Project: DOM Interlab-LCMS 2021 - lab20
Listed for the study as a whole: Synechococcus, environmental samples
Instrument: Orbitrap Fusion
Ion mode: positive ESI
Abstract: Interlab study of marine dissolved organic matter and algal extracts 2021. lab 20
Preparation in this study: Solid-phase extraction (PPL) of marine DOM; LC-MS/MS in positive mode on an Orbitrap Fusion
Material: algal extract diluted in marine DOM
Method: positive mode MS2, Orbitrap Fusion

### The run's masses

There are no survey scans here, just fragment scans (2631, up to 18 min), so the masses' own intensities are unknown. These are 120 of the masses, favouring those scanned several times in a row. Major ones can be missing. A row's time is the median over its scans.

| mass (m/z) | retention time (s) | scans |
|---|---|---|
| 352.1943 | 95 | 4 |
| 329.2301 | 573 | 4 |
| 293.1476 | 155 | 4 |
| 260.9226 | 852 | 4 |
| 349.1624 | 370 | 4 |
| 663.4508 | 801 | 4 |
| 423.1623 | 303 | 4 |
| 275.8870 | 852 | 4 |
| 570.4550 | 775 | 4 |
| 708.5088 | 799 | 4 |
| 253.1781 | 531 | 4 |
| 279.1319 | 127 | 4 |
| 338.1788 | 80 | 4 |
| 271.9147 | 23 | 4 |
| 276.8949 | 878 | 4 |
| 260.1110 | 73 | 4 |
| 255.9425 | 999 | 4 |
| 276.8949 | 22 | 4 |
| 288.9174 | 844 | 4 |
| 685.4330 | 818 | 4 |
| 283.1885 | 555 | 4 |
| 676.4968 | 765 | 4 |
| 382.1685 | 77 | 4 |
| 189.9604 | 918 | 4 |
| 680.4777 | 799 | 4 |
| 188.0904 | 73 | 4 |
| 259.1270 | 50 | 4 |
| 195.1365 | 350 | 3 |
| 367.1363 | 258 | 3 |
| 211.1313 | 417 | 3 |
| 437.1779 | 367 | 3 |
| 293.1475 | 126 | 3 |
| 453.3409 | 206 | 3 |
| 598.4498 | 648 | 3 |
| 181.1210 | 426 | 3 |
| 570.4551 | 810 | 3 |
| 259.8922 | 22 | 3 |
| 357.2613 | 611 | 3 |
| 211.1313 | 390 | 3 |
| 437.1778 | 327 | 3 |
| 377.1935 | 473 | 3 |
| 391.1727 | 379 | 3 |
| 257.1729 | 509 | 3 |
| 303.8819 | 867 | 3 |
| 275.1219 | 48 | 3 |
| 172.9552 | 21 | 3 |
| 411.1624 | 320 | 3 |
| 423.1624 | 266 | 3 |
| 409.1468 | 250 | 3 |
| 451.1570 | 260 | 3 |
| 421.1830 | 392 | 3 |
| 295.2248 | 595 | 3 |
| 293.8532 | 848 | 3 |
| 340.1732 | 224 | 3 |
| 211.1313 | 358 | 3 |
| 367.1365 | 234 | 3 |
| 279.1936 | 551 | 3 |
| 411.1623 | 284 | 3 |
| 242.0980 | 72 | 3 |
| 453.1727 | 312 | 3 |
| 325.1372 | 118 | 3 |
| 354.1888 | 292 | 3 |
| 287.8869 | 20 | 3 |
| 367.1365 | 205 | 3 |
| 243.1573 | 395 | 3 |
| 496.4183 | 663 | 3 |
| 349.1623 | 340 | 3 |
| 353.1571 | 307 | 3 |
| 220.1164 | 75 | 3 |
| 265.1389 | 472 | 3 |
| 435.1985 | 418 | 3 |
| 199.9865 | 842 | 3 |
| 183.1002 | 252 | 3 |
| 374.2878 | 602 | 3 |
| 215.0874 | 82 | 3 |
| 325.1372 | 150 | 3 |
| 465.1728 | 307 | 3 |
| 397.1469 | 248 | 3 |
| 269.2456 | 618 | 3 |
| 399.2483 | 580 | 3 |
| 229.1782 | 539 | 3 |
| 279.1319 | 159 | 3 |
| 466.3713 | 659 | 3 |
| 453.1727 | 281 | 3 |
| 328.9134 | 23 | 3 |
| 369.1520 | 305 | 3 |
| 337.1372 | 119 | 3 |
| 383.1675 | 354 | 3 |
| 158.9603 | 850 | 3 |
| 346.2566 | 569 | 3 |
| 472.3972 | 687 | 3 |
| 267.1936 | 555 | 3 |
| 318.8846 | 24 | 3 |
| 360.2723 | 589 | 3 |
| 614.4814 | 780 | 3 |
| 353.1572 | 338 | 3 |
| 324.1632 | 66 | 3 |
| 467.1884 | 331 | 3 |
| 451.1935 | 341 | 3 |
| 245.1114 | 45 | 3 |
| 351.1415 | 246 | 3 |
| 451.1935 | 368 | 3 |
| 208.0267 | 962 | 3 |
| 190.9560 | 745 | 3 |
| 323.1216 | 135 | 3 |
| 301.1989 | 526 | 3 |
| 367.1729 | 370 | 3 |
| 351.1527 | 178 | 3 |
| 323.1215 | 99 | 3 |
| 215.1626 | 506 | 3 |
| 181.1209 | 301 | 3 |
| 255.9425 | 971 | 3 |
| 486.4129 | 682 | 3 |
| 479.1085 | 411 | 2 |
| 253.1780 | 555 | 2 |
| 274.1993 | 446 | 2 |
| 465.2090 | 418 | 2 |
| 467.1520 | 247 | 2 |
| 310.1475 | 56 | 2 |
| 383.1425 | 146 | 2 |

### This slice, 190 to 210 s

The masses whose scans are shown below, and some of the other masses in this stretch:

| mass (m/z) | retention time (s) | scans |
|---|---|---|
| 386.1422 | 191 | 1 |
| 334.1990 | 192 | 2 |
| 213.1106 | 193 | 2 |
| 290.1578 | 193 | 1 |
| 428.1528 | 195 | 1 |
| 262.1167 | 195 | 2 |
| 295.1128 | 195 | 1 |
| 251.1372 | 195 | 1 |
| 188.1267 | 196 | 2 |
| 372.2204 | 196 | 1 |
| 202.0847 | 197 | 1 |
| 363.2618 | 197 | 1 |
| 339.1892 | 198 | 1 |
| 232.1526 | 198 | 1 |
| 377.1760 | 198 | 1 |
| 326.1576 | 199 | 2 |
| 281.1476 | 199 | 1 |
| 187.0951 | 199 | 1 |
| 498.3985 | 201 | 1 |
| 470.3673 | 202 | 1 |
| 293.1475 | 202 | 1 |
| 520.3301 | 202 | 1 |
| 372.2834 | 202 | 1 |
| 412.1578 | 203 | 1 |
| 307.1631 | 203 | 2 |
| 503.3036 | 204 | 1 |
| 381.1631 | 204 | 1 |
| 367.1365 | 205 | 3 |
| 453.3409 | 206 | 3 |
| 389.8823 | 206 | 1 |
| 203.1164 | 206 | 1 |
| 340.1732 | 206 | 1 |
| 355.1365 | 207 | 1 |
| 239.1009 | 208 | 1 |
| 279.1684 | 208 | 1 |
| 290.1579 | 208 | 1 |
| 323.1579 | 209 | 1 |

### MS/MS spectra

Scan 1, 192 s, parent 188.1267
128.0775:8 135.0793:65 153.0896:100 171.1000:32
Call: C9H18NO3+; most likely C9H14O3 as [M+NH4]+. No structure assigned. (p = 0.94). Likely class: Lactones.
Ranked candidates for C9H14O3 [M+NH4]+:
  5-(4-oxopentyl)oxolan-2-one, CC(=O)CCCC1CCC(=O)O1, p=0.22
  6-(3-oxobutyl)oxan-2-one, CC(=O)CCC1CCCC(=O)O1, p=0.04
  not listed, p=0.74

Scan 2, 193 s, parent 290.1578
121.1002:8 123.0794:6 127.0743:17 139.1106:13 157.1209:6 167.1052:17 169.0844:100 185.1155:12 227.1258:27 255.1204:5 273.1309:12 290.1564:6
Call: Composition C13H24NO6+; not identified further. (p = 0.99)

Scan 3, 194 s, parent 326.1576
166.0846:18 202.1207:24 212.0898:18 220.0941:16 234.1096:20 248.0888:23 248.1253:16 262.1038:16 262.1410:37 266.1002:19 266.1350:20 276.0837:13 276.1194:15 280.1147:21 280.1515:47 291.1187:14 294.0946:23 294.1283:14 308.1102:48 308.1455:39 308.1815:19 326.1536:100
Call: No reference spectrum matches. No formula scored well. Losses from the precursor: H2O to 308.1455, CH2O2 to 280.1515, C2H6O to 280.1147, CH2O2 + H2O to 262.1410.

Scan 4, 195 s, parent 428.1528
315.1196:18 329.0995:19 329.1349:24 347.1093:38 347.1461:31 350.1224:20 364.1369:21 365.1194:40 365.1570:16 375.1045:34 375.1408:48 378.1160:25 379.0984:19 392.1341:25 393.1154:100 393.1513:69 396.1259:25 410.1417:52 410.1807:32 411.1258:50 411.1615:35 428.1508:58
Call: Composition C19H26NO10+; not identified further. (p = 0.99)

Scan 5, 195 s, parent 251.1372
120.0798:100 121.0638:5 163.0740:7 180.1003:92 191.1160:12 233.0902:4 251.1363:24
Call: Composition C13H19N2O3+; not identified further. (p = 1.00)

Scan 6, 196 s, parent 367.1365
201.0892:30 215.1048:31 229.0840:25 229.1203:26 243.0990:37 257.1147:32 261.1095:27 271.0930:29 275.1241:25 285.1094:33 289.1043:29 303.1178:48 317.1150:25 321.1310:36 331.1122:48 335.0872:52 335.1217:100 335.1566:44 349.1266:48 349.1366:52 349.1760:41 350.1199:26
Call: C18H23O8+; most likely C18H22O8 as [M+H]+. No structure assigned.

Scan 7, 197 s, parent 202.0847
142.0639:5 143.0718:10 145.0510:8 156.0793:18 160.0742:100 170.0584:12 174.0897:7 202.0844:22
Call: Composition C12H12NO2+; not identified further. (p = 1.00) Likely class: Indoles and derivatives.

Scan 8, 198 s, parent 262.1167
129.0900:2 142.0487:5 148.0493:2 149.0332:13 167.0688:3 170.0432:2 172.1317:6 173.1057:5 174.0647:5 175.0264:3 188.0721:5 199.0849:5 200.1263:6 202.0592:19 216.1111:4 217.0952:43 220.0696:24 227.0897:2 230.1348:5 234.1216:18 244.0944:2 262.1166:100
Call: Tentative: Imazapyr (C13H15N3O3, [M+H]+), CC(C)C1(C)N=C(c2ncccc2C(=O)O)NC1=O, or a close isomer.

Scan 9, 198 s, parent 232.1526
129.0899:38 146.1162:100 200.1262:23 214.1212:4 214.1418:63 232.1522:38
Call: Assigned ions: 214.1418 C11H20NO3+, 146.1162 C7H16NO2+, 129.0899 C7H13O2+. Composition C11H22NO4+; not identified further. (p = 1.00)

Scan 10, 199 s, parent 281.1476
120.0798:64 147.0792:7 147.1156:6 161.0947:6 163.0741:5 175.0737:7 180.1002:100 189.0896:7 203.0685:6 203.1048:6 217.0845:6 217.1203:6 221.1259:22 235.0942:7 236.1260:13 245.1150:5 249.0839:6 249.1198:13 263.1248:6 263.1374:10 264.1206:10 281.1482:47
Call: Peaks explained: 180.1002 C10H14NO2+, 120.0798 C8H10N+. C14H21N2O4+; most likely C14H20N2O4 as [M+H]+. No structure assigned. (p = 0.96).
Ranked candidates for C14H20N2O4 [M+H]+:
  COC(=O)C(Cc1ccccc1)NC(=O)C(N)C(C)O (in silico), p=0.17
  not listed, p=0.83

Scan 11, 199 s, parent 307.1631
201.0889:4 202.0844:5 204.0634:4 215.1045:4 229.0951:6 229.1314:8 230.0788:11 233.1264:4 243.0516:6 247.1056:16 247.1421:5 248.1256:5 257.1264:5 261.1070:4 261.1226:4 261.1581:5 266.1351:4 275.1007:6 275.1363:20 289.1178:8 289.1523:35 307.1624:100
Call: Assigned product ions: 289.1523 C16H21N2O3+, 275.1363 C15H19N2O3+, 247.1056 C13H15N2O3+, 230.0788 C13H12NO3+, 229.1314 C14H17N2O+, 229.0951 C13H13N2O2+. C16H23N2O4+; most likely C16H22N2O4 as [M+H]+. No structure assigned. (p = 0.81)

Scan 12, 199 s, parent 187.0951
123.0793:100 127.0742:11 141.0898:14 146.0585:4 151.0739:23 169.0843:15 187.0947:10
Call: Peaks explained: 169.0843 C9H13O3+, 151.0739 C9H11O2+, 141.0898 C8H13O2+, 127.0742 C7H11O2+, 123.0793 C8H11O+. Composition C9H15O4+; not identified further. (p = 1.00)

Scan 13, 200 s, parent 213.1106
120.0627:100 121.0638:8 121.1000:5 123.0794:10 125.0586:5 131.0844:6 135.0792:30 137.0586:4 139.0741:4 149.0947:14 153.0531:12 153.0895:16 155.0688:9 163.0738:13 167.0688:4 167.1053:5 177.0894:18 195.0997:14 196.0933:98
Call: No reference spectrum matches. No formula scored well. Losses from the precursor: H2O to 195.0997, 2 H2O to 177.0894, C2H4O2 to 153.0895, CH2O2 + H2O to 149.0947. Small ions: 155.0688 C8H11O3+, 153.0531 C8H9O3+, 149.0947 C10H13O+, 135.0792 C9H11O+, 123.0794 C8H11O+.

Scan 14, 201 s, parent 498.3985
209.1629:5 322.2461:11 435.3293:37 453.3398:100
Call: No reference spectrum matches. No formula scored well. Losses from the precursor: C2H7N to 453.3398.

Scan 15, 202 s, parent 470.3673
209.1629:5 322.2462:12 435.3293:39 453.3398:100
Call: [M+NH4]+ of C24H44N4O4; best candidate, uncertain: O=C1CCCCCNC(=O)CCCCCNC(=O)CCCCCNC(=O)CCCCCN1. A better scan would help confirm this. (p = 0.55).
Ranked candidates for C24H44N4O4 [M+NH4]+:
  O=C1CCCCCNC(=O)CCCCCNC(=O)CCCCCNC(=O)CCCCCN1, p=0.55
  not listed, p=0.45

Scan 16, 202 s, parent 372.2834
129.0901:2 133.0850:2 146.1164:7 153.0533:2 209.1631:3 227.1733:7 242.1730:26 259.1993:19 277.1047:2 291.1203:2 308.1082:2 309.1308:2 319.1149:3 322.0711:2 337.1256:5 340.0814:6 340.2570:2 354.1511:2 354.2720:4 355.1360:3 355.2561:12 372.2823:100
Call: C19H38N3O4+; most likely C19H37N3O4 as [M+H]+. No structure assigned. (p = 0.99)

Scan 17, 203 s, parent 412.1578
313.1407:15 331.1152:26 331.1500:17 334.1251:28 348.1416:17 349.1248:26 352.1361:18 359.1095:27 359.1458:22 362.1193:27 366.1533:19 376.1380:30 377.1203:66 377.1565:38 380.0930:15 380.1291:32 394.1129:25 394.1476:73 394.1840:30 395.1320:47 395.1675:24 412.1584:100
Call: Assigned product ions: 394.1476 C19H24NO8+, 377.1203 C19H21O8+, 362.1193 C18H20NO7+, 334.1251 C17H20NO6+. Composition C19H26NO9+; not identified further. (p = 0.98)

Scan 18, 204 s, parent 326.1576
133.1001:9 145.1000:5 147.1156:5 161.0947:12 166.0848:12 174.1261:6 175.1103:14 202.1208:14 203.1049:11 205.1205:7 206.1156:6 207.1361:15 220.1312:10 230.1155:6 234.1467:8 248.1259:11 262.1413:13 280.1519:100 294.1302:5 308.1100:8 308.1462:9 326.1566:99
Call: Assigned product ions: 280.1519 C15H22NO4+, 207.1361 C13H19O2+, 175.1103 C12H15O+. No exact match. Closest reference: 3-Pyrrolidineacetic acid, 2-carboxy-4-[(1Z,3E,5R)-5-carboxy-1-methyl-1,3-hexadien-1-yl]-, (2S,3S,4S)-, CC(=CC=CC(C)C(=O)O)C1CNC(C(=O)O)C1CC(=O)O ([M+H]+ 312.1442), shifted by +14.0157 (+CH2). So [M+H]+ of C16H23NO6. The scaffold is a hypothesis.

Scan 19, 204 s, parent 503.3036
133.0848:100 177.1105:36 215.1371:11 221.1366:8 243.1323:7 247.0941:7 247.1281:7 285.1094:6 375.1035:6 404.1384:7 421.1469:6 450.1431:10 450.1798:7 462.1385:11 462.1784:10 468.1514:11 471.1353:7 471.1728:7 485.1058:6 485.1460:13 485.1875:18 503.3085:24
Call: Fragments: 221.1366 C10H21O5+, 177.1105 C8H17O4+, 133.0848 C6H13O3+. [M+H]+ of C22H46O12, probably undecaethylene glycol, OCCOCCOCCOCCOCCOCCOCCOCCOCCOCCOCCO. (p = 0.85). Likely class: Organooxygen compounds.
Ranked candidates for C22H46O12 [M+H]+:
  undecaethylene glycol, OCCOCCOCCOCCOCCOCCOCCOCCOCCOCCOCCO, p=0.85
  not listed, p=0.15

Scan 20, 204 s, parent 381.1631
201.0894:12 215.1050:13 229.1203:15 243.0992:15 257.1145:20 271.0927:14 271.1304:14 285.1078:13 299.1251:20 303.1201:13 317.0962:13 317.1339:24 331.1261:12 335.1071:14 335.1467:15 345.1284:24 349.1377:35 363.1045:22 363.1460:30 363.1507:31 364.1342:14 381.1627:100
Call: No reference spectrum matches. No formula scored well. Losses from the precursor: CH4O to 349.1377.

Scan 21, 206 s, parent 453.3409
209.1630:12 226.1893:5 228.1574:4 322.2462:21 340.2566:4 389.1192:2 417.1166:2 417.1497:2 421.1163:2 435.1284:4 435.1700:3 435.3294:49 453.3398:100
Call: Elutes with scan 15, and together they fit one molecule, C24H44N4O4, as [M+NH4]+ there and [M+H]+ here. The ion is then C24H45N4O4+.
Ranked candidates for C24H44N4O4 [M+H]+:
  O=C1CCCCCNC(=O)CCCCCNC(=O)CCCCCNC(=O)CCCCCN1, p=0.34
  CC1CCCC(=O)NCCCCCC(=O)NCCCCCC(=O)NCCCCCC(=O)N1 (in silico), p=0.05
  not listed, p=0.61

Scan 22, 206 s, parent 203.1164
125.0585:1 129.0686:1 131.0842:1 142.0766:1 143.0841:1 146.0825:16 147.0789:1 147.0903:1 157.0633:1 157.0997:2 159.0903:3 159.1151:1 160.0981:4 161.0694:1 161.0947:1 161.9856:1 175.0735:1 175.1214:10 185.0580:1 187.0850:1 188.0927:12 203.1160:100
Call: Composition C12H15N2O+; not identified further. (p = 0.98)

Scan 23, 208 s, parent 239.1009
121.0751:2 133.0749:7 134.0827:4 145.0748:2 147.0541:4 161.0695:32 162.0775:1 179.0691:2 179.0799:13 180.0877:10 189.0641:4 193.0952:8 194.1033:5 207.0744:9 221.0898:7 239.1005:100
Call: Composition C11H15N2O4+; not identified further. (p = 1.00)

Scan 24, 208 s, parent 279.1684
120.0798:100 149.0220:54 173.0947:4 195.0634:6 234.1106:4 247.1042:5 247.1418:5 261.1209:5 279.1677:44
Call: C15H23N2O3+; most likely C15H22N2O3 as [M+H]+. No structure assigned. (p = 0.99) Likely class: Carboxylic acids and derivatives.

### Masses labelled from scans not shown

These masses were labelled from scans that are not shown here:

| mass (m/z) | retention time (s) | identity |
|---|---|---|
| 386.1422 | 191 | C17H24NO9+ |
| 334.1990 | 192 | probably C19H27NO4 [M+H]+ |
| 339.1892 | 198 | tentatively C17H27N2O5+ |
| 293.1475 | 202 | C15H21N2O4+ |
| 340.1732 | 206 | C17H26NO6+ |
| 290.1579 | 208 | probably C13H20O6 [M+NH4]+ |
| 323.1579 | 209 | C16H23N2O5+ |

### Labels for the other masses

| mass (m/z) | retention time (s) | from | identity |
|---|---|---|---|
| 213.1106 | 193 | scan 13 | not assigned |
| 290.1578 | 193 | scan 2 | C13H24NO6+ |
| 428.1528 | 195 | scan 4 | C19H26NO10+ |
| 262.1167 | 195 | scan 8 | tentatively Imazapyr or an isomer, C13H15N3O3 [M+H]+ |
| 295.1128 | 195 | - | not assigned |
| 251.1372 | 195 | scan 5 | C13H19N2O3+ |
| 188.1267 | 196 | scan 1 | probably C9H14O3 [M+NH4]+ |
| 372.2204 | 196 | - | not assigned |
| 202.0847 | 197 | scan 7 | C12H12NO2+ |
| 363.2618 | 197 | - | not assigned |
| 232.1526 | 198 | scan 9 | C11H22NO4+ |
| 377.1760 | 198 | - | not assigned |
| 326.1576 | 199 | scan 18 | probably C16H23NO6 [M+H]+ |
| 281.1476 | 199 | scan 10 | probably C14H20N2O4 [M+H]+ |
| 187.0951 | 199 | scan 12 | C9H15O4+ |
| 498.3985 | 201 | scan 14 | not assigned |
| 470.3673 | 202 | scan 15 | tentatively O=C1CCCCCNC(=O)CCCCCNC(=O)CCCCCNC(=O)CCCCCN1, C24H44N4O4 [M+NH4]+, usually a lab contaminant |
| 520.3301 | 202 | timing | probably [M+NH4]+ of the molecule that gives 503.3036 (likely undecaethylene glycol), usually a lab contaminant |
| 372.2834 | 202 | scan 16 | probably C19H37N3O4 [M+H]+ |
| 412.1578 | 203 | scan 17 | C19H26NO9+ |
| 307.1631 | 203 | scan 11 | probably C16H22N2O4 [M+H]+ |
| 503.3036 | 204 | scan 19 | likely undecaethylene glycol, C22H46O12 [M+H]+, usually a lab contaminant |
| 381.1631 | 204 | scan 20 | not assigned |
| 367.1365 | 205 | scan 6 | probably C18H22O8 [M+H]+ |
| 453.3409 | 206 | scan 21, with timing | probably [M+H]+ of the molecule that gives 470.3673 (tentatively O=C1CCCCCNC(=O)CCCCCNC(=O)CCCCCNC(=O)CCCCCN1), usually a lab contaminant |
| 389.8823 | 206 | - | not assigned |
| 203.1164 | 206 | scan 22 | C12H15N2O+ |
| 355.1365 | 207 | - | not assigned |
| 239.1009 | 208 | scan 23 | C11H15N2O4+ |
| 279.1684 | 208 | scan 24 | probably C15H22N2O3 [M+H]+ |

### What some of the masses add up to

- At 202 s, 2 masses probably come from one molecule, tentatively O=C1CCCCCNC(=O)CCCCCNC(=O)CCCCCNC(=O)CCCCCN1 (C24H44N4O4), usually a lab contaminant: 470.3673 [M+NH4]+ and 453.3409 [M+H]+.
- At 204 s, 2 masses probably come from one molecule, likely undecaethylene glycol (C22H46O12), usually a lab contaminant: 503.3036 [M+H]+ and 520.3301 [M+NH4]+.